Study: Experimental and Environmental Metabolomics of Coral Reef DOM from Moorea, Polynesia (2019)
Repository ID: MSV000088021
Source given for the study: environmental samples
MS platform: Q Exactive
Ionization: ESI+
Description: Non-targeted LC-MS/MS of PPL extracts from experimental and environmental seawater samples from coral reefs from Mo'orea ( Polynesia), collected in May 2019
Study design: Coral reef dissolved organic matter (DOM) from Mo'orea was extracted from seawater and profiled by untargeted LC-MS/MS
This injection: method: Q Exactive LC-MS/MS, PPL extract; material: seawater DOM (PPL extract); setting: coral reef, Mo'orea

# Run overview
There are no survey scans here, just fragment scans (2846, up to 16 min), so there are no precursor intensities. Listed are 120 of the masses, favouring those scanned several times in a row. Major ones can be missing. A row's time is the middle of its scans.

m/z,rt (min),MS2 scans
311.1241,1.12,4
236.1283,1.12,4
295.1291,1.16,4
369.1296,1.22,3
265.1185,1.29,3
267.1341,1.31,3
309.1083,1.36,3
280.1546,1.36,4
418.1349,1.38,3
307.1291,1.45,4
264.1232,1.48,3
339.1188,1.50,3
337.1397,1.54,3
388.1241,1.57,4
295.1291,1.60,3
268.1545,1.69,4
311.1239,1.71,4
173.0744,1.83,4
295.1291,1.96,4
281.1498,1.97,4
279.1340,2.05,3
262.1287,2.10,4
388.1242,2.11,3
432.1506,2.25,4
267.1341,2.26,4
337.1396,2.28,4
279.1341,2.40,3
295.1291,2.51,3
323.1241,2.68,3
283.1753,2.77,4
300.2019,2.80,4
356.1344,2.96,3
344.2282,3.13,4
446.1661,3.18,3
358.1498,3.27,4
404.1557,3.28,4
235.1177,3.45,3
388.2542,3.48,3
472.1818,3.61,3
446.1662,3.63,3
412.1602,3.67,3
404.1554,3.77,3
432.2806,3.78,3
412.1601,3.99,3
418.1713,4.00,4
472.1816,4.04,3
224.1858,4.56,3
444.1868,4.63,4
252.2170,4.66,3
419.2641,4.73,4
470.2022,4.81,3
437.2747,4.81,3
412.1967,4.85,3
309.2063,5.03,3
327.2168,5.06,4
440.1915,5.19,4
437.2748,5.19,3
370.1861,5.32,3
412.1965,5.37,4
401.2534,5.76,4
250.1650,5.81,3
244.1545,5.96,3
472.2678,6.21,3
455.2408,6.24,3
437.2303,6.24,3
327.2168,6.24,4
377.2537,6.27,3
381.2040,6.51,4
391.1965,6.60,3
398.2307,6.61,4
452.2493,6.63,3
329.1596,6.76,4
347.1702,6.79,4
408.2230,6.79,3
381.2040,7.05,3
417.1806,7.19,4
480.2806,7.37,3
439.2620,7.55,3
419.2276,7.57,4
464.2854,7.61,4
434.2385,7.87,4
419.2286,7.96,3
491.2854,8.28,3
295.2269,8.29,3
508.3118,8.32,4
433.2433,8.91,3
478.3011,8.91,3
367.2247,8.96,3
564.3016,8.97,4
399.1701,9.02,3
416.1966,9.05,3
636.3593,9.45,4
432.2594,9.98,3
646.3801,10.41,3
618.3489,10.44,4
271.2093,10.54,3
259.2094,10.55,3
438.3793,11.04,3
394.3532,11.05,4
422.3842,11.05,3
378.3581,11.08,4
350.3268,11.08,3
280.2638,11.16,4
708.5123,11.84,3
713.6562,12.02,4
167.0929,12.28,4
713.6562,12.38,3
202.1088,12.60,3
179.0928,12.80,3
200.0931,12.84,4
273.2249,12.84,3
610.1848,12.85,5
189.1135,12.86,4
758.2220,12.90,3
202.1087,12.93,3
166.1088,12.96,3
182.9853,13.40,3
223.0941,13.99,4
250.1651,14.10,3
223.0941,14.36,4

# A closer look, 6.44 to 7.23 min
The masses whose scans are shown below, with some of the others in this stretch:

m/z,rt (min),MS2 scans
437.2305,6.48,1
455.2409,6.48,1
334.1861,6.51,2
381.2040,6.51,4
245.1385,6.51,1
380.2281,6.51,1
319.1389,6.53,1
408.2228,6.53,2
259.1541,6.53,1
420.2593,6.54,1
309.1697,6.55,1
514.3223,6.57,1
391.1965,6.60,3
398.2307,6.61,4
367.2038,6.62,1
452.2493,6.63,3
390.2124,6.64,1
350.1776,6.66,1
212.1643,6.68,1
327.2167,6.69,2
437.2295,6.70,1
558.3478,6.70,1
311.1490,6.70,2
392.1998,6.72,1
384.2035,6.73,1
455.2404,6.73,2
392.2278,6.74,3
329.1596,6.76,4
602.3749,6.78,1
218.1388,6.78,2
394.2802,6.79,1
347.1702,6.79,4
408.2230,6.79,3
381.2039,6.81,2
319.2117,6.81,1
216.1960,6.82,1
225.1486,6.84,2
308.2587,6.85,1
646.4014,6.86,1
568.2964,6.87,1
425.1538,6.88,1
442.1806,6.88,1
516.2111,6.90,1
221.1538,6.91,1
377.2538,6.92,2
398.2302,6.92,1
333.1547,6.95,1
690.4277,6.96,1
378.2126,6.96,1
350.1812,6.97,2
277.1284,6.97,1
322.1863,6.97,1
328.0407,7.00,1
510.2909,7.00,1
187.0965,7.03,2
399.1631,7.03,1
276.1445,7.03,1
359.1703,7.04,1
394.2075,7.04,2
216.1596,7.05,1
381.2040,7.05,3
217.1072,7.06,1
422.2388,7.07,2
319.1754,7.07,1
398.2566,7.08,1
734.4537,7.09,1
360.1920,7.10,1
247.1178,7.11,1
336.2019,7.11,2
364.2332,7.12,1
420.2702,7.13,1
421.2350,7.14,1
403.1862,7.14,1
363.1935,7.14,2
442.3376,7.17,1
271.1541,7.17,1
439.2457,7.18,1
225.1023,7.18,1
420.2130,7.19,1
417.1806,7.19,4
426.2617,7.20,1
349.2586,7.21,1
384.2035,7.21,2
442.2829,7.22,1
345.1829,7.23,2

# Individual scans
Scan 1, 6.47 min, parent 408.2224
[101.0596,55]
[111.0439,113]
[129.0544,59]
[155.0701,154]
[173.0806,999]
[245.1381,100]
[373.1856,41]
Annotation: Ion C18H34NO9+, likely [M+NH4]+ of C18H30O9; structure open.
Assigned peaks:
101.0596: C5H9O2+
111.0439: C6H7O2+
155.0701: C8H11O3+
173.0806: C8H13O4+
245.1381: C12H21O5+
373.1856: C18H29O8+ (loss of H2O + NH3)

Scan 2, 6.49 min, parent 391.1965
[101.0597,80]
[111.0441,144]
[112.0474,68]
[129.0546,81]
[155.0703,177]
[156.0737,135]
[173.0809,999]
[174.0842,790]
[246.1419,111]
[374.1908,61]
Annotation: Elutes with scan 1, and the two masses fit one molecule, C18H30O9, as [M+NH4]+ there and [M+H]+ here. So this ion is probably C18H31O9+.
Assigned peaks:
101.0597: C5H9O2+
111.0441: C6H7O2+
155.0703: C8H11O3+
173.0809: C8H13O4+

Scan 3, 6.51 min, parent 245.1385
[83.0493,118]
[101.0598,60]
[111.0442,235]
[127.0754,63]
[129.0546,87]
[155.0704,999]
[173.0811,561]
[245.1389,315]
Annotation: Ion formula C12H21O5+; adduct and structure open.
Assigned peaks:
83.0493: C5H7O+
101.0598: C5H9O2+
111.0442: C6H7O2+
127.0754: C7H11O2+
155.0704: C8H11O3+ (loss of C4H10O2)
173.0811: C8H13O4+ (loss of C4H8O)
245.1389: precursor

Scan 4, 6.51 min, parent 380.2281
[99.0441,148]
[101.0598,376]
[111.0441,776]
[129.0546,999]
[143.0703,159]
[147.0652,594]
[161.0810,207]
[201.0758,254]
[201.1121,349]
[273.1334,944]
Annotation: Ion C17H34NO8+, likely [M+NH4]+ of C17H30O8; structure open.
Assigned peaks:
99.0441: C5H7O2+
101.0598: C5H9O2+
111.0441: C6H7O2+
143.0703: C7H11O3+
147.0652: C6H11O4+
161.0810: C7H13O4+
201.0758: C9H13O5+
201.1121: C10H17O4+

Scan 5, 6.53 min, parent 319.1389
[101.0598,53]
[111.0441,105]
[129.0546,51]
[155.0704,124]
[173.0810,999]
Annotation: Ion formula C14H23O8+; adduct and structure open.
Assigned peaks:
101.0598: C5H9O2+
111.0441: C6H7O2+
155.0704: C8H11O3+
173.0810: C8H13O4+

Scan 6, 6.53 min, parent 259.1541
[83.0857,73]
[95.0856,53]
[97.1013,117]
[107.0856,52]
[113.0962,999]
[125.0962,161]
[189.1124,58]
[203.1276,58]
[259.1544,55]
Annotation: Ion formula C13H23O5+; adduct and structure open.
Assigned peaks:
83.0857: C6H11+
95.0856: C7H11+
97.1013: C7H13+
107.0856: C8H11+
113.0962: C7H13O+
125.0962: C8H13O+
189.1124: C9H17O4+ (loss of C4H6O)
203.1276: C10H19O4+ (loss of C3H4O)
259.1544: precursor

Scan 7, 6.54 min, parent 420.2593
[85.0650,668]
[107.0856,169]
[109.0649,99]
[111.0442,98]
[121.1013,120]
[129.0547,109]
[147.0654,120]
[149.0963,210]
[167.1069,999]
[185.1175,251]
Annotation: Ion C20H38NO8+, likely [M+NH4]+ of C20H34O8; structure open.
Assigned peaks:
85.0650: C5H9O+
107.0856: C8H11+
109.0649: C7H9O+
111.0442: C6H7O2+
121.1013: C9H13+
147.0654: C6H11O4+
149.0963: C10H13O+
167.1069: C10H15O2+
185.1175: C10H17O3+

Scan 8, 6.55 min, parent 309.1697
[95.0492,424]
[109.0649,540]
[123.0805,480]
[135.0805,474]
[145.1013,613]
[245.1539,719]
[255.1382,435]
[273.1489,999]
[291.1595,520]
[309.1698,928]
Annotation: Ion C17H25O5+, likely [M+H]+ of C17H24O5; structure open.
Assigned peaks:
95.0492: C6H7O+
109.0649: C7H9O+
123.0805: C8H11O+
135.0805: C9H11O+
145.1013: C11H13+
245.1539: C16H21O2+ (loss of CH2O2 + H2O)
255.1382: C17H19O2+ (loss of 3 H2O)
273.1489: C17H21O3+ (loss of 2 H2O)
291.1595: C17H23O4+ (loss of H2O)
309.1698: precursor

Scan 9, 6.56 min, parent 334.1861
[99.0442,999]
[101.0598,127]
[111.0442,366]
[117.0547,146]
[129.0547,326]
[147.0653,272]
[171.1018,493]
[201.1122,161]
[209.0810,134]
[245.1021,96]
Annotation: Ion C15H28NO7+, likely [M+NH4]+ of C15H24O7; structure open.
Assigned peaks:
99.0442: C5H7O2+
101.0598: C5H9O2+
111.0442: C6H7O2+
117.0547: C5H9O3+
147.0653: C6H11O4+
171.1018: C9H15O3+
201.1122: C10H17O4+
245.1021: C11H17O6+ (loss of C4H11NO)

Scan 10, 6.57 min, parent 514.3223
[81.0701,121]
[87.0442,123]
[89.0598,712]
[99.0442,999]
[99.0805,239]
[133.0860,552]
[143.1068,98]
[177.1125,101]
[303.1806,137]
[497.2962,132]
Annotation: Ion C23H48NO11+, likely [M+NH4]+ of C23H44O11; structure open.
Assigned peaks:
81.0701: C6H9+
87.0442: C4H7O2+
89.0598: C4H9O2+
99.0442: C5H7O2+
99.0805: C6H11O+
133.0860: C6H13O3+
143.1068: C8H15O2+
177.1125: C8H17O4+
497.2962: C23H45O11+ (loss of NH3)

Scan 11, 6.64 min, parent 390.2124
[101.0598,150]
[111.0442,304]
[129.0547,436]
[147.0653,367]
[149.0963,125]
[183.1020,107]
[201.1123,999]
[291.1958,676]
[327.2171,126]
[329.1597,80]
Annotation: Ion C18H32NO8+, likely [M+NH4]+ of C18H28O8; structure open.
Assigned peaks:
101.0598: C5H9O2+
111.0442: C6H7O2+
147.0653: C6H11O4+
149.0963: C10H13O+
183.1020: C10H15O3+
201.1123: C10H17O4+
329.1597: C16H25O7+ (loss of C2H7NO)

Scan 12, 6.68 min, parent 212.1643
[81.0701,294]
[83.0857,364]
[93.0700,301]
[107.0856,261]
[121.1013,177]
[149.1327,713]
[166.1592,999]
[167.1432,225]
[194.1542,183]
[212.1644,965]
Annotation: Ion formula C12H22NO2+; adduct and structure open.
Assigned peaks:
81.0701: C6H9+
83.0857: C6H11+
93.0700: C7H9+
107.0856: C8H11+
121.1013: C9H13+ (loss of C3H9NO2)
149.1327: C11H17+ (loss of CH5NO2)
166.1592: C11H20N+ (loss of CH2O2)
167.1432: C11H19O+ (loss of CH3NO)
194.1542: C12H20NO+ (loss of H2O)
212.1644: precursor

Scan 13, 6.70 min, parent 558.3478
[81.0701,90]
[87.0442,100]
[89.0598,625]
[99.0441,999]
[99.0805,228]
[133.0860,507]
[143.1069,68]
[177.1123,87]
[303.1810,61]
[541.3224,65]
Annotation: Ion C25H52NO12+, likely [M+NH4]+ of C25H48O12; structure open.
Assigned peaks:
81.0701: C6H9+
87.0442: C4H7O2+
89.0598: C4H9O2+
99.0441: C5H7O2+
99.0805: C6H11O+
133.0860: C6H13O3+
143.1069: C8H15O2+
177.1123: C8H17O4+
303.1810: C15H27O6+
541.3224: C25H49O12+ (loss of NH3)

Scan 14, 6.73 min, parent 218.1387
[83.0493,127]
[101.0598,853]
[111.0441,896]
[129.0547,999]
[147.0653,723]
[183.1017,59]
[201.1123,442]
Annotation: Ion formula C10H20NO4+; adduct and structure open.
Assigned peaks:
83.0493: C5H7O+
101.0598: C5H9O2+
111.0441: C6H7O2+
147.0653: C6H11O4+ (loss of C4H9N)
183.1017: C10H15O3+ (loss of H2O + NH3)
201.1123: C10H17O4+ (loss of NH3)

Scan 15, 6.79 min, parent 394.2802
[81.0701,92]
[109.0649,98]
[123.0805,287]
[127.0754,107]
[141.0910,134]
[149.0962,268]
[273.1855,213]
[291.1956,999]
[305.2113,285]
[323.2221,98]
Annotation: Tentative composition C19H40NO7+. Another ion of the same compound would help confirm this.
Assigned peaks:
81.0701: C6H9+
109.0649: C7H9O+
123.0805: C8H11O+
127.0754: C7H11O2+
141.0910: C8H13O2+
149.0962: C10H13O+
291.1956: C18H27O3+
305.2113: C19H29O3+
323.2221: C19H31O4+

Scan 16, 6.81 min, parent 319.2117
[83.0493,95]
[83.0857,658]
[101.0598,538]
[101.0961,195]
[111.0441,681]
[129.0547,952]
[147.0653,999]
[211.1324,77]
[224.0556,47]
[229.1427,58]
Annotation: [M+H]+ of C16H30O6; a weak lead is 6-O-(4-hydroxybutyl) 1-O-(6-hydroxyhexyl) hexanedioate, O=C(CCCCC(=O)OCCCCCCO)OCCCCO or something close to it. Likely class: Fatty Acyls.
Chance of each structure for C16H30O6 [M+H]+:
0.11 6-O-(4-hydroxybutyl) 1-O-(6-hydroxyhexyl) hexanedioate, O=C(CCCCC(=O)OCCCCCCO)OCCCCO
0.89 something else
Assigned peaks:
83.0493: C5H7O+
83.0857: C6H11+
101.0598: C5H9O2+
101.0961: C6H13O+
111.0441: C6H7O2+
147.0653: C6H11O4+
229.1427: C12H21O4+ (loss of C4H10O2)

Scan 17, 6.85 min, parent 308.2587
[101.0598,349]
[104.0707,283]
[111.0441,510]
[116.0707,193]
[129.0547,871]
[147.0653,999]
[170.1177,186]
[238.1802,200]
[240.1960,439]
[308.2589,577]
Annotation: Ion formula C19H34NO2+; adduct and structure open. A better scan would help confirm this.
Assigned peaks:
101.0598: C5H9O2+
104.0707: C4H10NO2+
111.0441: C6H7O2+
116.0707: C5H10NO2+
170.1177: C9H16NO2+
238.1802: C14H24NO2+ (loss of C5H10)
240.1960: C14H26NO2+ (loss of C5H8)
308.2589: precursor

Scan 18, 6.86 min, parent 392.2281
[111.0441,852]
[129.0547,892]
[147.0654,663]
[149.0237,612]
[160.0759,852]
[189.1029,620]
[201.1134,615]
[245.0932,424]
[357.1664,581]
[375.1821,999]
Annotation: Tentative composition C18H34NO8+.
Assigned peaks:
111.0441: C6H7O2+
147.0654: C6H11O4+
149.0237: C8H5O3+
160.0759: C10H10NO+

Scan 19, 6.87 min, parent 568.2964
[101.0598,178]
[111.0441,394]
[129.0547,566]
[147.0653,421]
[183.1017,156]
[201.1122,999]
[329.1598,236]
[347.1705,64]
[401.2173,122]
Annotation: Ion C25H46NO13+, likely [M+NH4]+ of C25H42O13; structure open.
Assigned peaks:
101.0598: C5H9O2+
111.0441: C6H7O2+
147.0653: C6H11O4+
183.1017: C10H15O3+
201.1122: C10H17O4+
329.1598: C16H25O7+
347.1705: C16H27O8+
401.2173: C20H33O8+

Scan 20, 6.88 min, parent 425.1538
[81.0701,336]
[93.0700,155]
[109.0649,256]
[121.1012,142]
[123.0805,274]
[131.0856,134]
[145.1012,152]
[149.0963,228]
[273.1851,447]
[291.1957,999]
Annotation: Low-mass fragments fit 149.0963 C10H13O+, 145.1012 C11H13+, 131.0856 C10H11+, 123.0805 C8H11O+, 121.1012 C9H13+, 109.0649 C7H9O+, 93.0700 C7H9+, 81.0701 C6H9+. No confident formula. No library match.

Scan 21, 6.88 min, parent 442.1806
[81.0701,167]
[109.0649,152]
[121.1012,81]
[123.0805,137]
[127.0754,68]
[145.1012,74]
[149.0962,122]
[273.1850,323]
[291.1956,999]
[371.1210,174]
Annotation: Low-mass fragments fit 149.0962 C10H13O+, 145.1012 C11H13+, 127.0754 C7H11O2+, 123.0805 C8H11O+, 121.1012 C9H13+, 109.0649 C7H9O+, 81.0701 C6H9+. Tentative formulas, best first: C23H28N3O4S+, score 0.12. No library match.

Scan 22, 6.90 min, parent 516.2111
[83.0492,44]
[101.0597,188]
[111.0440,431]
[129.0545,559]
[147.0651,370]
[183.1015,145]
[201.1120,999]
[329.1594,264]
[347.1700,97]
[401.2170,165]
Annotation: Ion C20H38NO12S+, likely [M+NH4]+ of C20H34O12S; structure open.
Assigned peaks:
83.0492: C5H7O+
101.0597: C5H9O2+
111.0440: C6H7O2+
147.0651: C6H11O4+
183.1015: C10H15O3+
201.1120: C10H17O4+
329.1594: C16H25O7+
347.1700: C16H27O8+

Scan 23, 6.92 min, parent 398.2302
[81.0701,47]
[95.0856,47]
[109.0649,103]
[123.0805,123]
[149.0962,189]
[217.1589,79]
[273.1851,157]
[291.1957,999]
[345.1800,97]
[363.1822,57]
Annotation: Tentative composition C18H37ClNO6+.
Assigned peaks:
81.0701: C6H9+
95.0856: C7H11+
109.0649: C7H9O+
123.0805: C8H11O+
149.0962: C10H13O+
217.1589: C15H21O+

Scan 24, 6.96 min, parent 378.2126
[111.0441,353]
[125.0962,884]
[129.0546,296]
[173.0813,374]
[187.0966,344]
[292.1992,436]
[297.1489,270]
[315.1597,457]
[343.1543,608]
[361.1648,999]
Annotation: Ion C17H32NO8+, likely [M+NH4]+ of C17H28O8; structure open. Likely class: Carboxylic acids and derivatives.
Assigned peaks:
111.0441: C6H7O2+
125.0962: C8H13O+
173.0813: C8H13O4+
187.0966: C9H15O4+

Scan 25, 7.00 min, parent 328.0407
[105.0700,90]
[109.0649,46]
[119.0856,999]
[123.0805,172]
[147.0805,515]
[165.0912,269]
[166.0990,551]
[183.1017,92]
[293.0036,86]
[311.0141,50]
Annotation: Low-mass fragments fit 123.0805 C8H11O+, 119.0856 C9H11+, 105.0700 C8H9+. Tentative formulas, best first: C14H15ClNO4S+, score 0.38. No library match.

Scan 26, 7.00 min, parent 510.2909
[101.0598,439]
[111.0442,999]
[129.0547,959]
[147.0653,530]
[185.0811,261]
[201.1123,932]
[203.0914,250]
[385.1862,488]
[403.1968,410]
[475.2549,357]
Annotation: Ion C23H44NO11+, likely [M+NH4]+ of C23H40O11; structure open.
Assigned peaks:
101.0598: C5H9O2+
111.0442: C6H7O2+
147.0653: C6H11O4+
185.0811: C9H13O4+
201.1123: C10H17O4+
203.0914: C9H15O5+
475.2549: C23H39O10+ (loss of H2O + NH3)

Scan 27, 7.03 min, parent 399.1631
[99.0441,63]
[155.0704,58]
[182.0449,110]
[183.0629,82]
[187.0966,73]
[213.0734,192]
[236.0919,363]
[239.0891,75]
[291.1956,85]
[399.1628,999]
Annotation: Ion C17H28NaO9+, likely [M+Na]+ of C17H28O9; structure open.

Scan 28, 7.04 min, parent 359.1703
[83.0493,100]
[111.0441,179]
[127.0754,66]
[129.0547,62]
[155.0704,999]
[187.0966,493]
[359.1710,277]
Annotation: Comes out with scan 27, and the two masses fit one molecule, C17H28O9, as [M+Na]+ there and [M+H-H2O]+ here. So this ion is probably C17H27O8+.
Assigned peaks:
83.0493: C5H7O+
111.0441: C6H7O2+
127.0754: C7H11O2+
155.0704: C8H11O3+
187.0966: C9H15O4+
359.1710: precursor

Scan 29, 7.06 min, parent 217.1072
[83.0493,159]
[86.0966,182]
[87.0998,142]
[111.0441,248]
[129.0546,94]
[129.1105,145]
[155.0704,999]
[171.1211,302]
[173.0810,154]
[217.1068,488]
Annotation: Low-mass fragments fit 173.0810 C8H13O4+, 155.0704 C8H11O3+, 111.0441 C6H7O2+, 86.0966 C5H12N+, 83.0493 C5H7O+. Often a marker: 86.0966 (leucine or isoleucine immonium); isomers are possible. No confident formula. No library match.

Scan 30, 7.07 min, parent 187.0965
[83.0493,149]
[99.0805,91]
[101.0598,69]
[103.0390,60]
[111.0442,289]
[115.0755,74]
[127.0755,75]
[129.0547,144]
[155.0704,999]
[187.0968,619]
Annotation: Ion C9H15O4+, likely [M+H]+ of C9H14O4; structure open.
Assigned peaks:
83.0493: C5H7O+
99.0805: C6H11O+ (loss of C3H4O3)
101.0598: C5H9O2+ (loss of C4H6O2)
103.0390: C4H7O3+ (loss of C5H8O)
111.0442: C6H7O2+ (loss of C3H8O2)
115.0755: C6H11O2+ (loss of C3H4O2)
127.0755: C7H11O2+ (loss of C2H4O2)
155.0704: C8H11O3+ (loss of CH4O)
187.0968: precursor

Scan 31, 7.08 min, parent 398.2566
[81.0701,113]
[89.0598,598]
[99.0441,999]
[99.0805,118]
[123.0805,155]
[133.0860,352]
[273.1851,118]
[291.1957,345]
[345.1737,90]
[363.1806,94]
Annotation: Low-mass fragments fit 133.0860 C6H13O3+, 123.0805 C8H11O+, 99.0805 C6H11O+, 99.0441 C5H7O2+, 89.0598 C4H9O2+, 81.0701 C6H9+. Often a marker: 133.0860 (polyethylene glycol unit), 89.0598 (polyethylene glycol unit); isomers are possible. No confident formula. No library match.

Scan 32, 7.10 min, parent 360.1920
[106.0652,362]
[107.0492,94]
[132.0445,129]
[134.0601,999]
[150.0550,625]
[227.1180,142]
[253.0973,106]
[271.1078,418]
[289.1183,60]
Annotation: Tentative composition C19H26N3O4+.
Chance of each structure for C19H22N2O4 [M+NH4]+:
0.12 CC(C)(CO)OC(=O)Nc1ccc(Cc2ccc(NC=O)cc2)cc1 (in silico)
0.88 something else
Assigned peaks:
106.0652: C7H8N+
107.0492: C7H7O+
132.0445: C8H6NO+
134.0601: C8H8NO+
150.0550: C8H8NO2+
227.1180: C14H15N2O+
271.1078: C15H15N2O3+ (loss of C4H11NO)
289.1183: C15H17N2O4+ (loss of C4H9N)

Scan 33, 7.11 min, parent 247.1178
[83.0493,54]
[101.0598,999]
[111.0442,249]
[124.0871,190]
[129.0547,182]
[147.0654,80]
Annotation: Tentative composition C11H19O6+.
Assigned peaks:
83.0493: C5H7O+
101.0598: C5H9O2+
111.0442: C6H7O2+
147.0654: C6H11O4+

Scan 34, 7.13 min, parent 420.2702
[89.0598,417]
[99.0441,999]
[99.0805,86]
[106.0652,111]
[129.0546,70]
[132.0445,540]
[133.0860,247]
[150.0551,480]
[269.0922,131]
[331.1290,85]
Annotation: Low-mass fragments fit 133.0860 C6H13O3+, 106.0652 C7H8N+, 99.0805 C6H11O+, 99.0441 C5H7O2+, 89.0598 C4H9O2+. Often a marker: 133.0860 (polyethylene glycol unit), 89.0598 (polyethylene glycol unit); isomers are possible. No confident formula. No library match.

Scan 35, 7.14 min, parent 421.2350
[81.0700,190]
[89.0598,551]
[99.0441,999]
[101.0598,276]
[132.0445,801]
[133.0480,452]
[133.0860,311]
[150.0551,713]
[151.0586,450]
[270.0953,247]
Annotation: Low-mass fragments fit 133.0860 C6H13O3+, 101.0598 C5H9O2+, 99.0441 C5H7O2+, 89.0598 C4H9O2+, 81.0700 C6H9+. Often a marker: 133.0860 (polyethylene glycol unit), 89.0598 (polyethylene glycol unit); isomers are possible. No confident formula. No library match.

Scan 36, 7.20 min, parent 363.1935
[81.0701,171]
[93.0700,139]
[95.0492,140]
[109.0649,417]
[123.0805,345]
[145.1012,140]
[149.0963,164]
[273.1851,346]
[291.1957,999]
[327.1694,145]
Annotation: Low-mass fragments fit 149.0963 C10H13O+, 145.1012 C11H13+, 123.0805 C8H11O+, 109.0649 C7H9O+, 95.0492 C6H7O+, 93.0700 C7H9+, 81.0701 C6H9+. Tentative formulas, best first: C22H28NaO3+, score 0.14; C19H32KO4+, score 0.12. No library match.

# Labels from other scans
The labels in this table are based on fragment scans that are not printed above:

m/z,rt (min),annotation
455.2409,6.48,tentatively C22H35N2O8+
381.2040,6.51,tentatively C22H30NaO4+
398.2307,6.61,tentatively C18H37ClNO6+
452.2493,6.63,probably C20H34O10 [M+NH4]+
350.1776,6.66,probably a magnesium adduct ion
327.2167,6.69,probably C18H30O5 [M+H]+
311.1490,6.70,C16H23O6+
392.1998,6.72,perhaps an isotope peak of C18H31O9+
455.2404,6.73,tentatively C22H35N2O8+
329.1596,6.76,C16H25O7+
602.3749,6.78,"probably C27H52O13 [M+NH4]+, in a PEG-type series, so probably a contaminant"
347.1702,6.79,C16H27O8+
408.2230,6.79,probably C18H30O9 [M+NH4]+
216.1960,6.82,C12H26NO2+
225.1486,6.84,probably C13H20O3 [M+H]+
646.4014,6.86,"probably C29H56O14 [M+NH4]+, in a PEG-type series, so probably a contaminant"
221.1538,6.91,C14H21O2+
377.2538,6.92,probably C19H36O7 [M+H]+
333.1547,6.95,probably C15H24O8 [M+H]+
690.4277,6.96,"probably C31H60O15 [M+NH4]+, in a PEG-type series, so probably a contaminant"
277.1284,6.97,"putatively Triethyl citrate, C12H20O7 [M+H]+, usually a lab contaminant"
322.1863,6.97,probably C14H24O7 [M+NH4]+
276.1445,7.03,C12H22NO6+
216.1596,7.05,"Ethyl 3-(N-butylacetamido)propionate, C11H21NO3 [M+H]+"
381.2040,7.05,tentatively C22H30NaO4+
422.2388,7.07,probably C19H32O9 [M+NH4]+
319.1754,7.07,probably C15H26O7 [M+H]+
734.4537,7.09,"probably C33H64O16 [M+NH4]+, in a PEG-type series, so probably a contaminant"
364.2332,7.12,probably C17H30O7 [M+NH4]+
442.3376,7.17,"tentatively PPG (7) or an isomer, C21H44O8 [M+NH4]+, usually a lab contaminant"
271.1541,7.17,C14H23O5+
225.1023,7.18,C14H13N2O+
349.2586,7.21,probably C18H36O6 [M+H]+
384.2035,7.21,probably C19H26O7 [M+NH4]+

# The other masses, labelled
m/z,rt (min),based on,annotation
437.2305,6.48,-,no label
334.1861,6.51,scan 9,probably C15H24O7 [M+NH4]+
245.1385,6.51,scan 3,C12H21O5+
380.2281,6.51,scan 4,probably C17H30O8 [M+NH4]+
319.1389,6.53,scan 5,C14H23O8+
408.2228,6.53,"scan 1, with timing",probably [M+NH4]+ of the molecule that gives 391.1965 (C18H30O9)
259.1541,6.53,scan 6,C13H23O5+
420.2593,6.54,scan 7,probably C20H34O8 [M+NH4]+
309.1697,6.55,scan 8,probably C17H24O5 [M+H]+
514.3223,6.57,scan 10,"probably C23H44O11 [M+NH4]+, in a PEG-type series, so probably a contaminant"
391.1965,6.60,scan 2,probably C18H30O9 [M+H]+
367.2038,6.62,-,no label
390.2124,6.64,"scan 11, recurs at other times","probably C18H28O8 [M+NH4]+ (perhaps background, or a peak's tail)"
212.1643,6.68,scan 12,C12H22NO2+
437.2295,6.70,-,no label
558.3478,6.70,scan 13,"probably C25H48O12 [M+NH4]+, in a PEG-type series, so probably a contaminant"
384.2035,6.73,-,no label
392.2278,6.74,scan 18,tentatively C18H34NO8+
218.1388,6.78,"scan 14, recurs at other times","C10H20NO4+ (perhaps background, or a peak's tail)"
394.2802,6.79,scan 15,tentatively C19H40NO7+
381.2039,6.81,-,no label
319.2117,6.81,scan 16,"tentatively 6-O-(4-hydroxybutyl) 1-O-(6-hydroxyhexyl) hexanedioate or an isomer, C16H30O6 [M+H]+, usually a lab contaminant"
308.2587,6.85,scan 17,probably C19H34NO2+
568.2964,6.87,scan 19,probably C25H42O13 [M+NH4]+
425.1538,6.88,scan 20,no label
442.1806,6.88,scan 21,no label
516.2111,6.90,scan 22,probably C20H34O12S [M+NH4]+
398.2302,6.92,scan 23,tentatively C18H37ClNO6+
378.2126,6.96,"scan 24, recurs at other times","probably C17H28O8 [M+NH4]+ (perhaps background, or a peak's tail)"
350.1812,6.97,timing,probably [M+NH4]+ of the molecule that gives 333.1547 (C15H24O8)
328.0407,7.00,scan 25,no label
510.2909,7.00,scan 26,probably C23H40O11 [M+NH4]+
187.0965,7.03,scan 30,probably C9H14O4 [M+H]+
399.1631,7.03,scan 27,probably C17H28O9 [M+Na]+
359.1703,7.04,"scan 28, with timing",probably [M+H-H2O]+ of the molecule that gives 399.1631 (C17H28O9)
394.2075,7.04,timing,probably [M+NH4]+ of the molecule that gives 399.1631 (C17H28O9)
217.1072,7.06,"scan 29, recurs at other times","no label (perhaps background, or a peak's tail)"
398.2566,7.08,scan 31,no label
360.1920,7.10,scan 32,tentatively C19H26N3O4+
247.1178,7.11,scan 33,tentatively C11H19O6+
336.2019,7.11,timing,probably [M+NH4]+ of the molecule that gives 319.1754 (C15H26O7)
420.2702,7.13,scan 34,no label
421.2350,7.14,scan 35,no label
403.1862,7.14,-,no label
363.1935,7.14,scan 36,no label
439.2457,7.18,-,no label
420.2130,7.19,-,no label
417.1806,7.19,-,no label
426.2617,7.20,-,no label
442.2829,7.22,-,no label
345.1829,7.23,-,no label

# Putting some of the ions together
- At 6.60 min, 2 masses probably come from one molecule, C18H30O9: 391.1965 [M+H]+ and 408.2228 [M+NH4]+.
- At 6.95 min, 2 masses probably come from one molecule, C15H24O8: 333.1547 [M+H]+ and 350.1812 [M+NH4]+.
- At 7.03 min, 3 masses probably come from one molecule, C17H28O9: 399.1631 [M+Na]+, 394.2075 [M+NH4]+ and 359.1703 [M+H-H2O]+.
- At 7.07 min, 2 masses probably come from one molecule, C15H26O7: 319.1754 [M+H]+ and 336.2019 [M+NH4]+.